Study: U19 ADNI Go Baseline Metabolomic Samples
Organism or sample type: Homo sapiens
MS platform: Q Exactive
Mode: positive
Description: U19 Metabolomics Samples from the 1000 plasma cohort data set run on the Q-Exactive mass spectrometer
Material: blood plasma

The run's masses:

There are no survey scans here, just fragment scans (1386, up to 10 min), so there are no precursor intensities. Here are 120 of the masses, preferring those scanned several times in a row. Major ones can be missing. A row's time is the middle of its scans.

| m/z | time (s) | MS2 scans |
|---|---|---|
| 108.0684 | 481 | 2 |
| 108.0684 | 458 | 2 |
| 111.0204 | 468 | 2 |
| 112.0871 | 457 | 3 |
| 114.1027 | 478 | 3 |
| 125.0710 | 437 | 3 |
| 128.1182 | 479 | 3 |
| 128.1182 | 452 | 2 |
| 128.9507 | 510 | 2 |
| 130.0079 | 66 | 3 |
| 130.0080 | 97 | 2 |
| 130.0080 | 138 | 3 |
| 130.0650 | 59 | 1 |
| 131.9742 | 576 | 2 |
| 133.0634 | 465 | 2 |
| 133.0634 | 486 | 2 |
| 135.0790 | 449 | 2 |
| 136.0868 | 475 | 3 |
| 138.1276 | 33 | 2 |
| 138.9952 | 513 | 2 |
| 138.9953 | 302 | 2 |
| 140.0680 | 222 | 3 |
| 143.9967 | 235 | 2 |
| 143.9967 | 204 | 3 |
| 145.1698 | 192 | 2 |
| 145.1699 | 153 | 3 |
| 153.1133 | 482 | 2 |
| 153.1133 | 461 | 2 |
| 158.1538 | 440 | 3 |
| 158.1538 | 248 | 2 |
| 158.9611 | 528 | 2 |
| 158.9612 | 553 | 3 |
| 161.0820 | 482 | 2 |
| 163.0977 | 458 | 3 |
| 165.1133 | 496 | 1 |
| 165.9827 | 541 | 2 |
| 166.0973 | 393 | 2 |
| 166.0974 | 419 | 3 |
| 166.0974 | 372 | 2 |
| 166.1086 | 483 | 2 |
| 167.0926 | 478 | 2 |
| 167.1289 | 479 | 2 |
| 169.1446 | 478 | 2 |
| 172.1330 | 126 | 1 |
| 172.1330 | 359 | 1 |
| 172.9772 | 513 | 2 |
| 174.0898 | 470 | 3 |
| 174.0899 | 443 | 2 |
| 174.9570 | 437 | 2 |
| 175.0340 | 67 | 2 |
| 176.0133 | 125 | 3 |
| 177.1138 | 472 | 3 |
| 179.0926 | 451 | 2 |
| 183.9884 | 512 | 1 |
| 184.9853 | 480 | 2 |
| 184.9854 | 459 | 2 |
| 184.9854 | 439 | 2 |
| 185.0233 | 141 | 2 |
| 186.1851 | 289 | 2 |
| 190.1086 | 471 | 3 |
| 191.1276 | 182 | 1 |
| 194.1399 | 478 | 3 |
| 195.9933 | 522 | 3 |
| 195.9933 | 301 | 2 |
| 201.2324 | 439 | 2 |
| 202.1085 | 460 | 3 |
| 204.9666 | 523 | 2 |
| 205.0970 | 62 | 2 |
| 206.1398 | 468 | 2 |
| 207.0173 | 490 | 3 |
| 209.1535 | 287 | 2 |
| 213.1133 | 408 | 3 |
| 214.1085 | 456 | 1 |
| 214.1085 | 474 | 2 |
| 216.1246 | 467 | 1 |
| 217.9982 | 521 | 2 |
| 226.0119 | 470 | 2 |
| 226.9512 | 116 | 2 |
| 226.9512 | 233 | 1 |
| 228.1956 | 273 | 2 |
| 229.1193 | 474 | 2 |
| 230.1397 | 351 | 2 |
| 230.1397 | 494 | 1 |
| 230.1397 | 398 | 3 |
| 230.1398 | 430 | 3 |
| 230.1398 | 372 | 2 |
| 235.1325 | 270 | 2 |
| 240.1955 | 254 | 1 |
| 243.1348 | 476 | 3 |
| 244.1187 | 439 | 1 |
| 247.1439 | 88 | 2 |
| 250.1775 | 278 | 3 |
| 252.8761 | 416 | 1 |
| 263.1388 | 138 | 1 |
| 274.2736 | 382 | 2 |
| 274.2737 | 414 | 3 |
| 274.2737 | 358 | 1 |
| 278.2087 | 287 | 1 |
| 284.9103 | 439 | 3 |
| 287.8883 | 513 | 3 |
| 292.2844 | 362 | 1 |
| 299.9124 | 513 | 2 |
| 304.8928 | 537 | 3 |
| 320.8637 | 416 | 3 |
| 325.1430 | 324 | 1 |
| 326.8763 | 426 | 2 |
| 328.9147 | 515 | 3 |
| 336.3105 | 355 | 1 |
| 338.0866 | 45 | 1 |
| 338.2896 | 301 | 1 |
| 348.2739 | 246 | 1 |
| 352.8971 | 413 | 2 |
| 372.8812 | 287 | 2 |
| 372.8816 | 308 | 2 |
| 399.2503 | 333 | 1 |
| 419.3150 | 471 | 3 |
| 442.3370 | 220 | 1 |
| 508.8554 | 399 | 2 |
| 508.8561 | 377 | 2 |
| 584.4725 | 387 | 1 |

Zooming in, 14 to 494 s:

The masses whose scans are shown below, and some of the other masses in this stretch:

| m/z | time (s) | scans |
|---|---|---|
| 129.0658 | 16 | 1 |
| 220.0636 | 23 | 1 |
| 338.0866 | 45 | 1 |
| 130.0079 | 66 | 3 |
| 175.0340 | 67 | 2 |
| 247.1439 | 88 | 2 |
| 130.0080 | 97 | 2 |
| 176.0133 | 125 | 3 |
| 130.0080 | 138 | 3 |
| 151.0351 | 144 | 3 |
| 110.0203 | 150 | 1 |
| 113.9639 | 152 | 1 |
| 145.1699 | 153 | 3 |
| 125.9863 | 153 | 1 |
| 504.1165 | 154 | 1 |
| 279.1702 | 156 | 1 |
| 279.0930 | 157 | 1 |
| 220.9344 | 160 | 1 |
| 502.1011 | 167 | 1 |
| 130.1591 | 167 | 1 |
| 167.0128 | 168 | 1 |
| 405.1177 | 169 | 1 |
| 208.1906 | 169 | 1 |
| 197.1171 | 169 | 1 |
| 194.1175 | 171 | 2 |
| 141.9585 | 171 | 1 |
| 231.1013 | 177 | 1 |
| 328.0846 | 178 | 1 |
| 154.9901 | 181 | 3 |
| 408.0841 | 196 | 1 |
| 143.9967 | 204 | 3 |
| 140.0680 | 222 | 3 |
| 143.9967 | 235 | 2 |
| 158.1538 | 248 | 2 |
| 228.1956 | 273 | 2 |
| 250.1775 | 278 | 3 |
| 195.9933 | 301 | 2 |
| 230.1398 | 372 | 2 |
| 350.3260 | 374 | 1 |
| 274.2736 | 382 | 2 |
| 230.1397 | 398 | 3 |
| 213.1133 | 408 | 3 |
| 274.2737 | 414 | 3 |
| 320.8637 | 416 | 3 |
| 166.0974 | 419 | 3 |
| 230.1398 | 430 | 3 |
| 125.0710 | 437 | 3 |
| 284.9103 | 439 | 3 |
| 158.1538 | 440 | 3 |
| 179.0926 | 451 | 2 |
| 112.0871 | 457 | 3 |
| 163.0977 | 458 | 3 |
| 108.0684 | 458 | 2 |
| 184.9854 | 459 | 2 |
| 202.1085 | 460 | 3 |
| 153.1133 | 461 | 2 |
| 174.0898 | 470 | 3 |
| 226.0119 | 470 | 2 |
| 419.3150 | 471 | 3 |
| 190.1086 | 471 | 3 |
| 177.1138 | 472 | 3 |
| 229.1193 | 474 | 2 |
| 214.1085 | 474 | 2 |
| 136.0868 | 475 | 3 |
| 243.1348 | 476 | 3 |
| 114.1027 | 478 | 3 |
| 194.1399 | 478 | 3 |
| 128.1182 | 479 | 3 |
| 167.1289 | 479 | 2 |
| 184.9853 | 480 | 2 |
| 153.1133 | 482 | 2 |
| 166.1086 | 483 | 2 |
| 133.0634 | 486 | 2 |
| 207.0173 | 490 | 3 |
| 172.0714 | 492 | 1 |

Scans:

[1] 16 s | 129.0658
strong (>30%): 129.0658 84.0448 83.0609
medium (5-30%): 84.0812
Ion formula C5H9N2O2+; adduct and structure open. Estimated probability 1.00. Class: Carboxylic acids and derivatives.
Assigned peaks: 129.0658 C5H9N2O2+ (precursor); 84.0448 C4H6NO+ (loss of CH3NO); 83.0609 C4H7N2+ (loss of CH2O2)

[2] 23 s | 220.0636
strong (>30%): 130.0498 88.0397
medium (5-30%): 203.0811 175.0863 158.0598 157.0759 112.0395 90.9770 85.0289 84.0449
Likely formula C8H13NO4S ([M+H]+, ion C8H14NO4S+). Estimated probability 0.99.
Structure candidates for C8H13NO4S [M+H]+, most likely first: N-acetyl-S-(1Z)-propenyl-cysteine-sulfoxide, CC=CS(=O)CC(NC(C)=O)C(=O)O: 0.19; other: 0.81
Assigned peaks: 130.0498 C5H8NO3+ (loss of C3H6OS); 112.0395 C5H6NO2+; 88.0397 C3H6NO2+; 85.0289 C4H5O2+; 84.0449 C4H6NO+

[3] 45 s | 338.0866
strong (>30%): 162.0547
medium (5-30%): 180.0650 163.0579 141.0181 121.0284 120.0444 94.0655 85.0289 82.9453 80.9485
Ion formula C15H16NO8+; adduct and structure open. Estimated probability 0.97.
Assigned peaks: 180.0650 C9H10NO3+; 162.0547 C9H8NO2+; 141.0181 C6H5O4+; 121.0284 C7H5O2+; 120.0444 C7H6NO+; 94.0655 C6H8N+; 85.0289 C4H5O2+

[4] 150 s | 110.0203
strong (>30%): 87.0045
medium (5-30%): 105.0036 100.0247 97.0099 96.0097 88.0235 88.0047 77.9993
Likely inorganic or metal-containing ion. A better scan would help confirm this. Estimated probability 0.89.

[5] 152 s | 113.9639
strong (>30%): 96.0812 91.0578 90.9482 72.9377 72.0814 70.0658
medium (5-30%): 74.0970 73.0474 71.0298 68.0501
Unknown.

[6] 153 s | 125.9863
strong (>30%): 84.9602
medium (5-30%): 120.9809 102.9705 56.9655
Likely calcium adduct ion: CaC3H4NO2+. Estimated probability 0.65.

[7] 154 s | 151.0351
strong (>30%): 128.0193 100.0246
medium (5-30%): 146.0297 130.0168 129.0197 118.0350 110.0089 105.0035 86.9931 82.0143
Likely magnesium adduct ion: MgC5H7N2O2+. Estimated probability 0.79.

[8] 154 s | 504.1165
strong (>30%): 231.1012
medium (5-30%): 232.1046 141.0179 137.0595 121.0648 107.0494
Tentatively O=C(O)C1OC(Oc2cc(O)cc(CCc3ccc(OS(=O)(=O)O)cc3)c2)C(O)C(O)C1O or a related isomer (C20H22O12S, [M+NH4]+). Estimated probability 0.51. Class: Stilbenes.
Assigned peaks: 231.1012 C14H15O3+; 141.0179 C6H5O4+; 137.0595 C8H9O2+; 121.0648 C8H9O+; 107.0494 C7H7O+

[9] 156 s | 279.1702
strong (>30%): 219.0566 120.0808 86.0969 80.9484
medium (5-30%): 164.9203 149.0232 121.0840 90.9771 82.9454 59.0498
Likely formula C15H22N2O3 ([M+H]+, ion C15H23N2O3+).

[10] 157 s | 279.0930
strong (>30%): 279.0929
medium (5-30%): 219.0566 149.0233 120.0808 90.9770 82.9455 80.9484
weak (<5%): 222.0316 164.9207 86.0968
Low-mass fragments fit 86.0968 C5H12N+.

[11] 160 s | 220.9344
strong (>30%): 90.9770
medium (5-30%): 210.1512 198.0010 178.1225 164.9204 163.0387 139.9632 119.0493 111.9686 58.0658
Likely inorganic or metal-containing ion. Estimated probability 0.80.

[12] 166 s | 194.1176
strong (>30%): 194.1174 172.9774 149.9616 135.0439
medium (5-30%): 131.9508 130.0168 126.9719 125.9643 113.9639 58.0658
Ion formula C11H16NO2+; adduct and structure open. A better scan would help confirm this.

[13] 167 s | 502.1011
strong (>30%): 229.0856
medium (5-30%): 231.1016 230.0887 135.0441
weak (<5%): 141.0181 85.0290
Tentative composition C20H24NO12S+. Estimated probability 0.65.
Assigned peaks: 231.1016 C14H15O3+; 229.0856 C14H13O3+; 141.0181 C6H5O4+; 135.0441 C8H7O2+; 85.0290 C4H5O2+

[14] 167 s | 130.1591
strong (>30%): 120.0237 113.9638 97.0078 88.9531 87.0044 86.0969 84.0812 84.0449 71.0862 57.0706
Ion formula C8H20N+; adduct and structure open. Some main peaks are unassigned, so the spectrum may be mixed.

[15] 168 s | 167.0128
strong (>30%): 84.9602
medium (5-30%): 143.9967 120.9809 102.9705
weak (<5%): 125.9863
Likely inorganic or metal-containing ion. Estimated probability 0.80.

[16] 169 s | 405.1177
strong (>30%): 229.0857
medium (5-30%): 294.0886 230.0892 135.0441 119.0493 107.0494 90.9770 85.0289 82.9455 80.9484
Likely formula C20H20O9 ([M+H]+, ion C20H21O9+). Estimated probability 0.98. Class: Stilbenes.
Structure candidates for C20H20O9 [M+H]+, most likely first: Resveratrol-3-O-glucuronide, O=C(O)C1OC(Oc2cc(O)cc(C=Cc3ccc(O)cc3)c2)C(O)C(O)C1O: 0.47; Resveratrol 4'-O-glucuronide, O=C(O)C1OC(Oc2ccc(C=Cc3cc(O)cc(O)c3)cc2)C(O)C(O)C1O: 0.23; O=COC1OC(Oc2cc(O)cc(C=Cc3ccc(O)cc3)c2)C(O)C(O)C1O: 0.04; O=C(O)C1OC(Oc2ccc(C=Cc3ccc(O)cc3)cc2O)C(O)C(O)C1O: 0.04; O=C(O)C1OC(O)C(Oc2cc(O)cc(C=Cc3ccc(O)cc3)c2)C(O)C1O: 0.03; other: 0.19
Assigned peaks: 229.0857 C14H13O3+; 135.0441 C8H7O2+; 119.0493 C8H7O+; 107.0494 C7H7O+; 85.0289 C4H5O2+

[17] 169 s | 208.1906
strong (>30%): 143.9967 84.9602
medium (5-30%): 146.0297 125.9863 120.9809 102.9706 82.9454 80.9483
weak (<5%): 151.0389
Tentative composition C10H26NO3+. Another ion of the same compound would help confirm this. Some main peaks are unassigned, so the spectrum may be mixed.

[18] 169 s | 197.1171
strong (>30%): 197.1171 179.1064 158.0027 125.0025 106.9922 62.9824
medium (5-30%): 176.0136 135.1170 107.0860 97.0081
Ion formula C11H17O3+; adduct and structure open. Some main peaks are unassigned, so the spectrum may be mixed.

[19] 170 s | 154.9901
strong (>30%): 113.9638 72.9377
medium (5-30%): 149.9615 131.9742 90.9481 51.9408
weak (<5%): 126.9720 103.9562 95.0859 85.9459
Likely inorganic or metal-containing ion. Estimated probability 0.80.

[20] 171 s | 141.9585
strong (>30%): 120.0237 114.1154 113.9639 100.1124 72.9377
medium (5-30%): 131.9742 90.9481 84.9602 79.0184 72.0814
Likely iron adduct ion: FeC3H4NO2+. A better scan would help confirm this. Estimated probability 0.95.

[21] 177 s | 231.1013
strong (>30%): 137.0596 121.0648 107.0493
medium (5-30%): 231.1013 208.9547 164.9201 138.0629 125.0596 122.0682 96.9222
[M+H]+ of C14H14O3. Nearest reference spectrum Dihydroresveratrol, c1c(O)cc(CCc2ccc(O)cc2)cc1O; the fit is partial, so an isomer is as likely. Compound class: Stilbenes.
Assigned peaks: 231.1013 C14H15O3+ (precursor); 137.0596 C8H9O2+ (loss of C6H6O); 125.0596 C7H9O2+; 121.0648 C8H9O+; 107.0493 C7H7O+

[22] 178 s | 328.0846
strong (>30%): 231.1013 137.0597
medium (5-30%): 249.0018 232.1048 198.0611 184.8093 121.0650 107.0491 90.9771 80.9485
Likely formula C14H14O6S ([M+NH4]+, ion C14H18NO6S+). Estimated probability 0.98.
Structure candidates for C14H14O6S [M+NH4]+, most likely first: O=S(=O)(O)Oc1cc(O)cc(CCc2cccc(O)c2)c1 (in silico): 0.08; dihydroresveratrol-3-O-sulfate, O=S(=O)(O)Oc1cc(O)cc(CCc2ccc(O)cc2)c1: 0.04; O=S(=O)(O)Oc1cccc(CCc2cc(O)cc(O)c2)c1 (in silico): 0.03; other: 0.85
Assigned peaks: 231.1013 C14H15O3+ (loss of H3NO3S); 137.0597 C8H9O2+; 121.0650 C8H9O+; 107.0491 C7H7O+

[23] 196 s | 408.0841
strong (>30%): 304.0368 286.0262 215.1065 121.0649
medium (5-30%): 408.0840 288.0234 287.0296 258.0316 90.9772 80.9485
Likely formula C19H18ClNO7 ([M+H]+, ion C19H19ClNO7+). Estimated probability 0.94.
Structure candidates for C19H18ClNO7 [M+H]+, most likely first: CCOC(=O)c1c(COCC(=O)O)nc(C)c(C(=O)O)c1-c1ccccc1Cl: 0.49; CCOC(=O)c1c(C)nc(CO)c(C(=O)OCC(=O)O)c1-c1ccccc1Cl (in silico): 0.03; other: 0.48
Assigned peaks: 408.0840 C19H19ClNO7+ (precursor); 304.0368 C15H11ClNO4+; 286.0262 C15H9ClNO3+; 258.0316 C14H9ClNO2+; 215.1065 C14H15O2+; 121.0649 C8H9O+

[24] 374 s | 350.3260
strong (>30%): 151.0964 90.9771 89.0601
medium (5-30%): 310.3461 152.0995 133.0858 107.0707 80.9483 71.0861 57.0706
Likely formula C19H40O4 ([M+NH4]+, ion C19H44NO4+). Estimated probability 0.94. Class: Organooxygen compounds.
Structure candidates for C19H40O4 [M+NH4]+, most likely first: 2-[2-(2-tridecoxyethoxy)ethoxy]ethanol, CCCCCCCCCCCCCOCCOCCOCCO: 0.50; 2-[2-(2-tridecan-2-yloxyethoxy)ethoxy]ethanol, CCCCCCCCCCCC(C)OCCOCCOCCO: 0.09; other: 0.41
Assigned peaks: 151.0964 C6H15O4+; 107.0707 C4H11O3+; 71.0861 C5H11+; 57.0706 C4H9+

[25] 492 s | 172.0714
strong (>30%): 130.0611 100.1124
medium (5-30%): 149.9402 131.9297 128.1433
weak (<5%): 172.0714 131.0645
Likely formula C6H9N3O3 ([M+H]+, ion C6H10N3O3+). Estimated probability 0.92.
Structure candidates for C6H9N3O3 [M+H]+, most likely first: 1-[2-(nitromethylidene)imidazolidin-1-yl]ethanone, CC(=O)N1CCNC1=C[N+](=O)[O-]: 0.11; other: 0.89
Assigned peaks: 172.0714 C6H10N3O3+ (precursor); 130.0611 C4H8N3O2+ (loss of C2H2O)

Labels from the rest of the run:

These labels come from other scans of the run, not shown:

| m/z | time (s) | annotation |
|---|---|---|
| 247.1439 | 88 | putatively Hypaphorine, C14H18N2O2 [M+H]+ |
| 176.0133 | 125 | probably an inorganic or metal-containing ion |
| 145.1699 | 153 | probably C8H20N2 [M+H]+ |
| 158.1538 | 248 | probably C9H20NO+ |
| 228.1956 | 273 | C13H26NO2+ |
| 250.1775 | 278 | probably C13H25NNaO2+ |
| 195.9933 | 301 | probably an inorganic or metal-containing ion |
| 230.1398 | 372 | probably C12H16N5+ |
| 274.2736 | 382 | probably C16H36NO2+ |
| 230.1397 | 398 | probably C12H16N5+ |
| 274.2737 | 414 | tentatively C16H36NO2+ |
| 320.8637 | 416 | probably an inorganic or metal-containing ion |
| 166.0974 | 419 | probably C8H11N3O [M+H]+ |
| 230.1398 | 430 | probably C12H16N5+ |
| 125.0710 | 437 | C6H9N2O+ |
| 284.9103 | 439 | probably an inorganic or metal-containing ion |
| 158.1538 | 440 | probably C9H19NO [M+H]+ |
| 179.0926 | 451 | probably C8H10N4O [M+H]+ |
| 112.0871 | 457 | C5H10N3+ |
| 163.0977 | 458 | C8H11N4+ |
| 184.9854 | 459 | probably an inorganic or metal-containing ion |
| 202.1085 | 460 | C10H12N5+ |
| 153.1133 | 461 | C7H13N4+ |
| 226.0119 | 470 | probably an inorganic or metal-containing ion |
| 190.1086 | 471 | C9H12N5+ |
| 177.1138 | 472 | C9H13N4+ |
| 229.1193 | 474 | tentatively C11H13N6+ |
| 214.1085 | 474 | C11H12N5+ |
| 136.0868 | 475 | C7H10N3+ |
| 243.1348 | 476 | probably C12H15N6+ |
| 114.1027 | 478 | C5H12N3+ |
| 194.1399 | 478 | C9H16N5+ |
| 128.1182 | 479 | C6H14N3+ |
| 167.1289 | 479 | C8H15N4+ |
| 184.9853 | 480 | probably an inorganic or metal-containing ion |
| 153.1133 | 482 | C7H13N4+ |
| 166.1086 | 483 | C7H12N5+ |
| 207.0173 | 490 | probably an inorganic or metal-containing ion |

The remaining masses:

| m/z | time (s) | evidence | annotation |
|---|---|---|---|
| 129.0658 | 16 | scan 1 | C5H9N2O2+ |
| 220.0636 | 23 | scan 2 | probably C8H13NO4S [M+H]+ |
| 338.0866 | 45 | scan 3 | C15H16NO8+ |
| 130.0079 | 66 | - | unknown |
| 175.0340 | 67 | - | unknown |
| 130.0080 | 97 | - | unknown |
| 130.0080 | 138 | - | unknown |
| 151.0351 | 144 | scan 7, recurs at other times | probably a magnesium adduct ion (perhaps background, or a peak's tail) |
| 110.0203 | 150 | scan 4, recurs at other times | probably an inorganic or metal-containing ion (perhaps background, or a peak's tail) |
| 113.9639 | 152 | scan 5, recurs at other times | unknown (perhaps background, or a peak's tail) |
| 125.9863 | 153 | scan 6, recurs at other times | probably a calcium adduct ion (perhaps background, or a peak's tail) |
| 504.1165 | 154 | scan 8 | tentatively O=C(O)C1OC(Oc2cc(O)cc(CCc3ccc(OS(=O)(=O)O)cc3)c2)C(O)C(O)C1O or an isomer, C20H22O12S [M+NH4]+ |
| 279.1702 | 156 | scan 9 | probably C15H22N2O3 [M+H]+ |
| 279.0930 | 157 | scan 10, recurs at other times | unknown (perhaps background, or a peak's tail) |
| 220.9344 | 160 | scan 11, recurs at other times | probably an inorganic or metal-containing ion (perhaps background, or a peak's tail) |
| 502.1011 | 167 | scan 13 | tentatively C20H24NO12S+ |
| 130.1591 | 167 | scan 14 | probably C8H20N+ (the spectrum may be mixed) |
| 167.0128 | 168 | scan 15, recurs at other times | probably an inorganic or metal-containing ion (perhaps background, or a peak's tail) |
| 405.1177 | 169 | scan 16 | probably C20H20O9 [M+H]+ |
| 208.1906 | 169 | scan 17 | tentatively C10H26NO3+ (the spectrum may be mixed) |
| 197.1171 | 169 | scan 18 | probably C11H17O3+ (the spectrum may be mixed) |
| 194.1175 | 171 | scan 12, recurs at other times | probably C11H16NO2+ (perhaps background, or a peak's tail) |
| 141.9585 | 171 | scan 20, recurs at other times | probably an iron adduct ion (perhaps background, or a peak's tail) |
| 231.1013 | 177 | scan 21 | tentatively Dihydroresveratrol or an isomer, C14H14O3 [M+H]+ |
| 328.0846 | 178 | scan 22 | probably C14H14O6S [M+NH4]+ |
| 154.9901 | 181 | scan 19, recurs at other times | probably an inorganic or metal-containing ion (perhaps background, or a peak's tail) |
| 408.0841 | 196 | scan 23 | probably C19H18ClNO7 [M+H]+ |
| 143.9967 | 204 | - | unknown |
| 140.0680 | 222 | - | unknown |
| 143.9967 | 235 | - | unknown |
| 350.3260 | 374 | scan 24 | probably C19H40O4 [M+NH4]+ |
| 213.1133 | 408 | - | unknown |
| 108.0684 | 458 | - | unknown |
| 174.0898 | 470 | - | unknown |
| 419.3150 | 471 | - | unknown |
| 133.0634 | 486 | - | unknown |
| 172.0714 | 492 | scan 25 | probably C6H9N3O3 [M+H]+ |